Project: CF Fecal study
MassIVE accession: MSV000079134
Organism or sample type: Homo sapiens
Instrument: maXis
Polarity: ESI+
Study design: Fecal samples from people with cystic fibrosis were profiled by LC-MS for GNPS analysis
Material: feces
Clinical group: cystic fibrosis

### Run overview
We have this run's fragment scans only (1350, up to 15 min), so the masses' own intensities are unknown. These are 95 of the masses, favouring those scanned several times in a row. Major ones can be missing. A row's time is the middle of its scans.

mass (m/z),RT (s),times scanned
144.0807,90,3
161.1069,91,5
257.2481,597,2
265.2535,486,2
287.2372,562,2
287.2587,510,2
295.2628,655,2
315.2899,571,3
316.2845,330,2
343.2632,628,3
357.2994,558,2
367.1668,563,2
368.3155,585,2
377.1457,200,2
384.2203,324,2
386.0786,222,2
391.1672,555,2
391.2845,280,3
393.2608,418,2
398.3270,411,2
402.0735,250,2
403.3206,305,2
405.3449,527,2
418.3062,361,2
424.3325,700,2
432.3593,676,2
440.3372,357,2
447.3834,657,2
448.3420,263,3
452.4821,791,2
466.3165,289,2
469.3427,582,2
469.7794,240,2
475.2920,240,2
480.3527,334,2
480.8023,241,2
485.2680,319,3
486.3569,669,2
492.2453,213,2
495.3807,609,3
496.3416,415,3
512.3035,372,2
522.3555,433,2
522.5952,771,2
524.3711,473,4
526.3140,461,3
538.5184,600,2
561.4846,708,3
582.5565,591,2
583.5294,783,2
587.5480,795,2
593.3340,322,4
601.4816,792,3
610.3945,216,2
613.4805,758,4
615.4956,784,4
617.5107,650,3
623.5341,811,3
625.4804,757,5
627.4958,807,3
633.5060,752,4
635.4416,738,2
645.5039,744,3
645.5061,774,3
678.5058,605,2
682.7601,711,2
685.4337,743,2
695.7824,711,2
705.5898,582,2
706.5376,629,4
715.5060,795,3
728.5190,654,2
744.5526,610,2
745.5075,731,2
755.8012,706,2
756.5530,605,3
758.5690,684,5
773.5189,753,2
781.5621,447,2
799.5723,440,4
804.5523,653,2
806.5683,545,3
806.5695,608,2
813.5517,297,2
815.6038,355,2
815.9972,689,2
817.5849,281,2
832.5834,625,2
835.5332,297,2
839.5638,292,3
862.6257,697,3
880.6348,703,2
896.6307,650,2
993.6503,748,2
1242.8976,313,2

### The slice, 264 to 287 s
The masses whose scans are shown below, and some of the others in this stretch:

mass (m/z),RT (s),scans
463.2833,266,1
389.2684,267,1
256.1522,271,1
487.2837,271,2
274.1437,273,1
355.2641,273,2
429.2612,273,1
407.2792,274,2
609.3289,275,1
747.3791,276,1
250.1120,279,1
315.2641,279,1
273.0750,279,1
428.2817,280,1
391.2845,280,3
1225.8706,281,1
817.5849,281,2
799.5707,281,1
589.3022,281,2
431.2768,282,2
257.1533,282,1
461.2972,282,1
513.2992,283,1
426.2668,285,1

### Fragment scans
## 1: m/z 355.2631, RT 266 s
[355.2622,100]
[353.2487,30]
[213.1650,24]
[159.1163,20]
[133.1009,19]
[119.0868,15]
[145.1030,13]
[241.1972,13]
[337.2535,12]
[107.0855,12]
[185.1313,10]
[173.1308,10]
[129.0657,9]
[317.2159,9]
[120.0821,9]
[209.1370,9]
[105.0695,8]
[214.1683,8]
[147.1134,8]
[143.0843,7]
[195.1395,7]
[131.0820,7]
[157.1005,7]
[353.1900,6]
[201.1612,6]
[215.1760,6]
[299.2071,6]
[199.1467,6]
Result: Low-mass fragments fit 159.1163 C12H15+, 133.1009 C10H13+, 129.0657 C5H9N2O2+, 107.0855 C8H11+, 105.0695 C8H9+.

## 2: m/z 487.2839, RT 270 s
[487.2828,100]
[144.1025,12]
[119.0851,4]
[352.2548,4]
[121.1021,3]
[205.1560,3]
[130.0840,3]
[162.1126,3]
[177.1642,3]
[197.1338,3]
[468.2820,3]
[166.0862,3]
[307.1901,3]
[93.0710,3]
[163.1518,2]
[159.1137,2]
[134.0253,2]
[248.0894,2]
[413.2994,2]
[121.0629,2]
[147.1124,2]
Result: Low-mass fragments fit 162.1126 C7H16NO3+, 147.1124 C6H15N2O2+, 144.1025 C7H14NO2+, 119.0851 C9H11+.

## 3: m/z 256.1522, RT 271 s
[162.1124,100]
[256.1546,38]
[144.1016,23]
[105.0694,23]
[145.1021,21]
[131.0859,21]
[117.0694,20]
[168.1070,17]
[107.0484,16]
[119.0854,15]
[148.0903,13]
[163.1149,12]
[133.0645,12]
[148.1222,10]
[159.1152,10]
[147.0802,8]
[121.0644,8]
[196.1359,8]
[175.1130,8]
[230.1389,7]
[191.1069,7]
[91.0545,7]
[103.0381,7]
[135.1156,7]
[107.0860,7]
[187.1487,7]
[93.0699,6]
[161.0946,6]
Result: Fragments: 162.1124 C7H16NO3+, 144.1016 C7H14NO2+, 105.0694 C8H9+. Ion formula probably C13H22NO4+. (p = 0.77)

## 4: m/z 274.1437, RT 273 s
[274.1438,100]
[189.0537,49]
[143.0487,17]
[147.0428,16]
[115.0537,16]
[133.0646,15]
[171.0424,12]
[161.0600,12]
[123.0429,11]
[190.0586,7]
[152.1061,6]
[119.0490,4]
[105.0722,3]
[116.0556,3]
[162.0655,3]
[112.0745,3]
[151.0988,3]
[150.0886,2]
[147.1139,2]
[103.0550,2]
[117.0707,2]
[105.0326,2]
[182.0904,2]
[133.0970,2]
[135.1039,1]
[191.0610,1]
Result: [M+H]+ of C16H19NO3; best candidate, uncertain: O=C(C=CC=Cc1ccc(O)c(O)c1)N1CCCCC1. (p = 0.65).
Chance of each structure for C16H19NO3 [M+H]+: O=C(C=CC=Cc1ccc(O)c(O)c1)N1CCCCC1 65%; O=C(C=CC=Cc1cccc(O)c1O)N1CCCCC1 (in silico) 3%; not listed 32%

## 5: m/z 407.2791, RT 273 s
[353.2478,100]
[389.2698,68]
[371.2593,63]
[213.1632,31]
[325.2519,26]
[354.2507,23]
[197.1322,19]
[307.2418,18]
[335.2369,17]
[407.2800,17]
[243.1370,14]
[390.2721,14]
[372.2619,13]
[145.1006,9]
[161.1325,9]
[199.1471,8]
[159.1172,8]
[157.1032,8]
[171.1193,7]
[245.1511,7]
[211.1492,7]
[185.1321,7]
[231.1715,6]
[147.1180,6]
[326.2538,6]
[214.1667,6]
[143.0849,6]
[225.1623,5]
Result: Fragments: 389.2698 C24H37O4+, 371.2593 C24H35O3+, 353.2478 C24H33O2+, 213.1632 C16H21+. Tentative: 3-alpha-7-beta-12-keto (C24H38O5, [M+H]+), CC(CCC(=O)O)C1CCC2C3C(O)CC4CC(O)CCC4(C)C3CC(=O)C12C, or a close isomer.

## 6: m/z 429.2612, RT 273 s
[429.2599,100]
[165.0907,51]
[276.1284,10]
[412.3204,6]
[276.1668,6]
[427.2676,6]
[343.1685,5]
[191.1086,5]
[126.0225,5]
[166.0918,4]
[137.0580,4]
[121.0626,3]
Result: Appears at about the same time as scan 5, and together they fit one molecule, C24H38O5, as [M+H]+ there and [M+Na]+ here. [M+Na]+ of C24H38O5; best candidate, uncertain: 3-alpha-7-beta-12-keto, CC(CCC(=O)O)C1CCC2C3C(O)CC4CC(O)CCC4(C)C3CC(=O)C12C. Another ion of the same compound would help confirm this. (p = 0.54)

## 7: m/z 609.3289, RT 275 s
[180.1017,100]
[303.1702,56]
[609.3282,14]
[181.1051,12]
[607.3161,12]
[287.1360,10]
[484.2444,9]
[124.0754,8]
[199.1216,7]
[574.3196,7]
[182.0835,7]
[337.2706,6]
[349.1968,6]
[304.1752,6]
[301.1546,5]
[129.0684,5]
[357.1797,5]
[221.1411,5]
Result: C33H45N4O7+; most likely C33H44N4O7 as [M+H]+. No structure assigned. (p = 0.84) Class: Tetrapyrroles and derivatives.

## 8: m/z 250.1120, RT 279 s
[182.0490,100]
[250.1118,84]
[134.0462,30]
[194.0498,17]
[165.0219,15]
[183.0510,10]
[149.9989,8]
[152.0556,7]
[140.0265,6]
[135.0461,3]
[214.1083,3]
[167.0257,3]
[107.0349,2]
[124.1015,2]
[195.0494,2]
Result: C11H16N5S+; most likely C11H15N5S as [M+H]+. No structure assigned. (p = 0.97). Class: Imidazopyrimidines.
Chance of each structure for C11H15N5S [M+H]+: N-(3-methylbut-2-enyl)-2-methylsulfanyl-7H-purin-6-amine, CSc1nc(NCC=C(C)C)c2[nH]cnc2n1 34%; not listed 66%

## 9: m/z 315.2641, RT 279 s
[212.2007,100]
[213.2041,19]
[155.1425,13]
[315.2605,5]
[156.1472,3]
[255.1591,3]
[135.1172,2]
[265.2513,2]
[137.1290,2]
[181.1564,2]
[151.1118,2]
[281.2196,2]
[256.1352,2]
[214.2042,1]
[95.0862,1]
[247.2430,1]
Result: [M+H]+ of C17H34N2O3; best candidate, uncertain: 2-[3-(decanoylamino)propyl-dimethylazaniumyl]acetate, CCCCCCCCCC(=O)NCCC[N+](C)(C)CC(=O)[O-]. (p = 0.53).
Chance of each structure for C17H34N2O3 [M+H]+: 2-[3-(decanoylamino)propyl-dimethylazaniumyl]acetate, CCCCCCCCCC(=O)NCCC[N+](C)(C)CC(=O)[O-] 53%; not listed 47%

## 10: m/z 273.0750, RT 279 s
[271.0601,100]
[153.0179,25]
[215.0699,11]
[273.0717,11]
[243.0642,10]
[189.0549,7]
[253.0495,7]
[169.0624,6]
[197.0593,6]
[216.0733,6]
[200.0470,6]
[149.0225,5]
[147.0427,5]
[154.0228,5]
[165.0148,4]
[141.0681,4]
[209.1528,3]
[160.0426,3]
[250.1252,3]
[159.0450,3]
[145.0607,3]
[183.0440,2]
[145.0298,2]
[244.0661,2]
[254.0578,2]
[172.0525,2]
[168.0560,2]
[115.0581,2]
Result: C15H13O5+; most likely C15H12O5 as [M+H]+. No structure assigned.

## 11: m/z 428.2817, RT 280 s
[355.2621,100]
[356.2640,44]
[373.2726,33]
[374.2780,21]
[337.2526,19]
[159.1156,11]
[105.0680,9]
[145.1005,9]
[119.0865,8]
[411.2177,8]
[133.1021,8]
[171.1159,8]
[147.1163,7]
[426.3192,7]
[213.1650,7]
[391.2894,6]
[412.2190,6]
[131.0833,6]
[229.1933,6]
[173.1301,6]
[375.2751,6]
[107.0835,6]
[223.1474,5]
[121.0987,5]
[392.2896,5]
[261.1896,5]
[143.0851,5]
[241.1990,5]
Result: Low-mass fragments fit 171.1159 C13H15+, 147.1163 C11H15+, 145.1005 C11H13+.

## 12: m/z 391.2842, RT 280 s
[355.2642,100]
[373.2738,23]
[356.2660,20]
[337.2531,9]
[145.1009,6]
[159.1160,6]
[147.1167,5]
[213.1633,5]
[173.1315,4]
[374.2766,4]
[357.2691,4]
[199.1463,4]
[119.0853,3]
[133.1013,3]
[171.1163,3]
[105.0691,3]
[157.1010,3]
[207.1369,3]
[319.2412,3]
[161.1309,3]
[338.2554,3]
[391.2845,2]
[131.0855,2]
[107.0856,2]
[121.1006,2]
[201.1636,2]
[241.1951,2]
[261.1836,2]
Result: Composition C24H39O4+; not identified further. (p = 1.00) Class: Steroids and steroid derivatives.

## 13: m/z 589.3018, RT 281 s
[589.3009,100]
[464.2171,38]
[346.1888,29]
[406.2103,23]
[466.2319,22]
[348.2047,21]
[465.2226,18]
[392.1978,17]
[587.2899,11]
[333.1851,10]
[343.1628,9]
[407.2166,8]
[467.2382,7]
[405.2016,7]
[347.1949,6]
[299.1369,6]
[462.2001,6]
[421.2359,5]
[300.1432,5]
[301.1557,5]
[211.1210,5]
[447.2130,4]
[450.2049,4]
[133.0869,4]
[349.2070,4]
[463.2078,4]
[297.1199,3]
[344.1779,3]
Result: C33H41N4O6+; most likely C33H40N4O6 as [M+H]+. No structure assigned. (p = 0.83). Class: Tetrapyrroles and derivatives.
Chance of each structure for C33H40N4O6 [M+H]+: CC=C1C(=CC2=NC(=Cc3[nH]c(CC4NC(=O)C(CC)=C4C)c(C)c3CCC(=O)O)C(CCC(=O)O)=C2C)NC(=O)C1C (in silico) 13%; not listed 87%

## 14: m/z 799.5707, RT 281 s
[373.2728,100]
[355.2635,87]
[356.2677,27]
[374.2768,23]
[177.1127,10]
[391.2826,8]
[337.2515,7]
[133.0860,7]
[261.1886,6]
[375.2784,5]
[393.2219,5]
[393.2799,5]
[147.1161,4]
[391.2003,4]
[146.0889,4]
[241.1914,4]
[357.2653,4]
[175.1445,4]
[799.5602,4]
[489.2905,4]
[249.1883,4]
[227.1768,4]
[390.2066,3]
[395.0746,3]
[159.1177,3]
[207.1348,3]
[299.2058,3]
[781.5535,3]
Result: Composition C48H79O9+; not identified further. Another ion of the same compound would help confirm this. (p = 0.95)

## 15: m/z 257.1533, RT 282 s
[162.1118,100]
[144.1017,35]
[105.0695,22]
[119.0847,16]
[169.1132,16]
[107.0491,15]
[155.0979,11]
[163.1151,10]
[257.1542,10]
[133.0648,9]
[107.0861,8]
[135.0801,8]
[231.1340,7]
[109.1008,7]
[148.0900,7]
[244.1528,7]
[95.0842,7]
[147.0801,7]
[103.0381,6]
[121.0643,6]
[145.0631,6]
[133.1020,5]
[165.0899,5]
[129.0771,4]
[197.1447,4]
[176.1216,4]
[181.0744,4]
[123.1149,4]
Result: Low-mass fragments fit 119.0847 C9H11+, 109.1008 C8H13+, 107.0861 C8H11+, 107.0491 C7H7O+, 105.0695 C8H9+.

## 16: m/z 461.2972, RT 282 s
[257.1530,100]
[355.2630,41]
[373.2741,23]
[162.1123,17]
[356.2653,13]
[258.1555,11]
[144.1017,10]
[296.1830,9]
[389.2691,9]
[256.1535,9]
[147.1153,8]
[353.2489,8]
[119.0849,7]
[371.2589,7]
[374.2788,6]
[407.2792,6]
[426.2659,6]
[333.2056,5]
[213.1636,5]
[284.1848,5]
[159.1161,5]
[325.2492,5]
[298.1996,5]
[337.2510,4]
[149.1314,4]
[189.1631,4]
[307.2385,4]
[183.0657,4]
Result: Low-mass fragments fit 162.1123 C7H16NO3+, 119.0849 C9H11+.

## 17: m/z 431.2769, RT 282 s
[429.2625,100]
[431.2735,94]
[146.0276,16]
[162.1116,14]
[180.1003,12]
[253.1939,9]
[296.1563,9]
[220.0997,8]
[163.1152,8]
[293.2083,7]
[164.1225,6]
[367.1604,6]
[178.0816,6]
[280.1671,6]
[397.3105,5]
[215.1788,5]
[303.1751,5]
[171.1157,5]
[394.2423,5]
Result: Ion formula probably C24H40NaO5+. This scan alone may not settle the call.

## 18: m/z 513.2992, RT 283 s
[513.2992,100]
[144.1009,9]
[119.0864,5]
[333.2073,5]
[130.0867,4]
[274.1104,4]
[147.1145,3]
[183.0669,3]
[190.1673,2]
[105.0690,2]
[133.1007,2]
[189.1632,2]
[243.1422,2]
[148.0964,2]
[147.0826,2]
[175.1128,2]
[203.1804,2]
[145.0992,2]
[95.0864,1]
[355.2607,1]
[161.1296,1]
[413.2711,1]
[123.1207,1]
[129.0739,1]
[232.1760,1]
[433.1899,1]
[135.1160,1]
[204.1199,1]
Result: Low-mass fragments fit 148.0964 C6H14NO3+, 135.1160 C10H15+, 133.1007 C10H13+, 130.0867 C6H12NO2+, 105.0690 C8H9+.

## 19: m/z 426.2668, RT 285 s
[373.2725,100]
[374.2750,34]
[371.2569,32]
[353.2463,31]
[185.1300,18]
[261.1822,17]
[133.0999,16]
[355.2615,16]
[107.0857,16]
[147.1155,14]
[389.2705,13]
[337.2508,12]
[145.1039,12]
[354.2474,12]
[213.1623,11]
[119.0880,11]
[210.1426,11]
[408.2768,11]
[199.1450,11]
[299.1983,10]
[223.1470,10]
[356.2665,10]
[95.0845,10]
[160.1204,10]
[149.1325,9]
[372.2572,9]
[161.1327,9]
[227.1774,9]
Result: Low-mass fragments fit 161.1327 C12H17+, 149.1325 C11H17+, 107.0857 C8H11+, 95.0845 C7H11+.

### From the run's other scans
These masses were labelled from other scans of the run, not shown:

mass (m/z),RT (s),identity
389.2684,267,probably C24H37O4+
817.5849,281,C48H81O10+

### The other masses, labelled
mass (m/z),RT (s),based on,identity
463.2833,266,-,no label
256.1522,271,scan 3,tentatively C13H22NO4+
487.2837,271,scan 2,no label
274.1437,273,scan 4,"tentatively O=C(C=CC=Cc1ccc(O)c(O)c1)N1CCCCC1, C16H19NO3 [M+H]+"
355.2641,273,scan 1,no label
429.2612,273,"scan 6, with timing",probably [M+Na]+ of the molecule that gives 407.2792 (tentatively 3-alpha-7-beta-12-keto or an isomer)
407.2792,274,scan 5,"tentatively 3-alpha-7-beta-12-keto or an isomer, C24H38O5 [M+H]+"
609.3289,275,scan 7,probably C33H44N4O7 [M+H]+
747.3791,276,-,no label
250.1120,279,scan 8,probably C11H15N5S [M+H]+
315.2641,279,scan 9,"tentatively 2-[3-(decanoylamino)propyl-dimethylazaniumyl]acetate, C17H34N2O3 [M+H]+, usually a lab contaminant"
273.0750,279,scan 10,probably C15H12O5 [M+H]+
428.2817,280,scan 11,no label
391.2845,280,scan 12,C24H39O4+
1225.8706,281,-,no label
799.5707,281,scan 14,probably C48H79O9+
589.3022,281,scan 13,probably C33H40N4O6 [M+H]+
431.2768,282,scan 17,tentatively C24H40NaO5+
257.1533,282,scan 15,no label
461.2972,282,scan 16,no label
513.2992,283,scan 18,no label
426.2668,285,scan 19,no label

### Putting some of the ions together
- At 274 s, 2 masses probably come from one molecule, tentatively 3-alpha-7-beta-12-keto or an isomer (C24H38O5): 407.2792 [M+H]+ and 429.2612 [M+Na]+.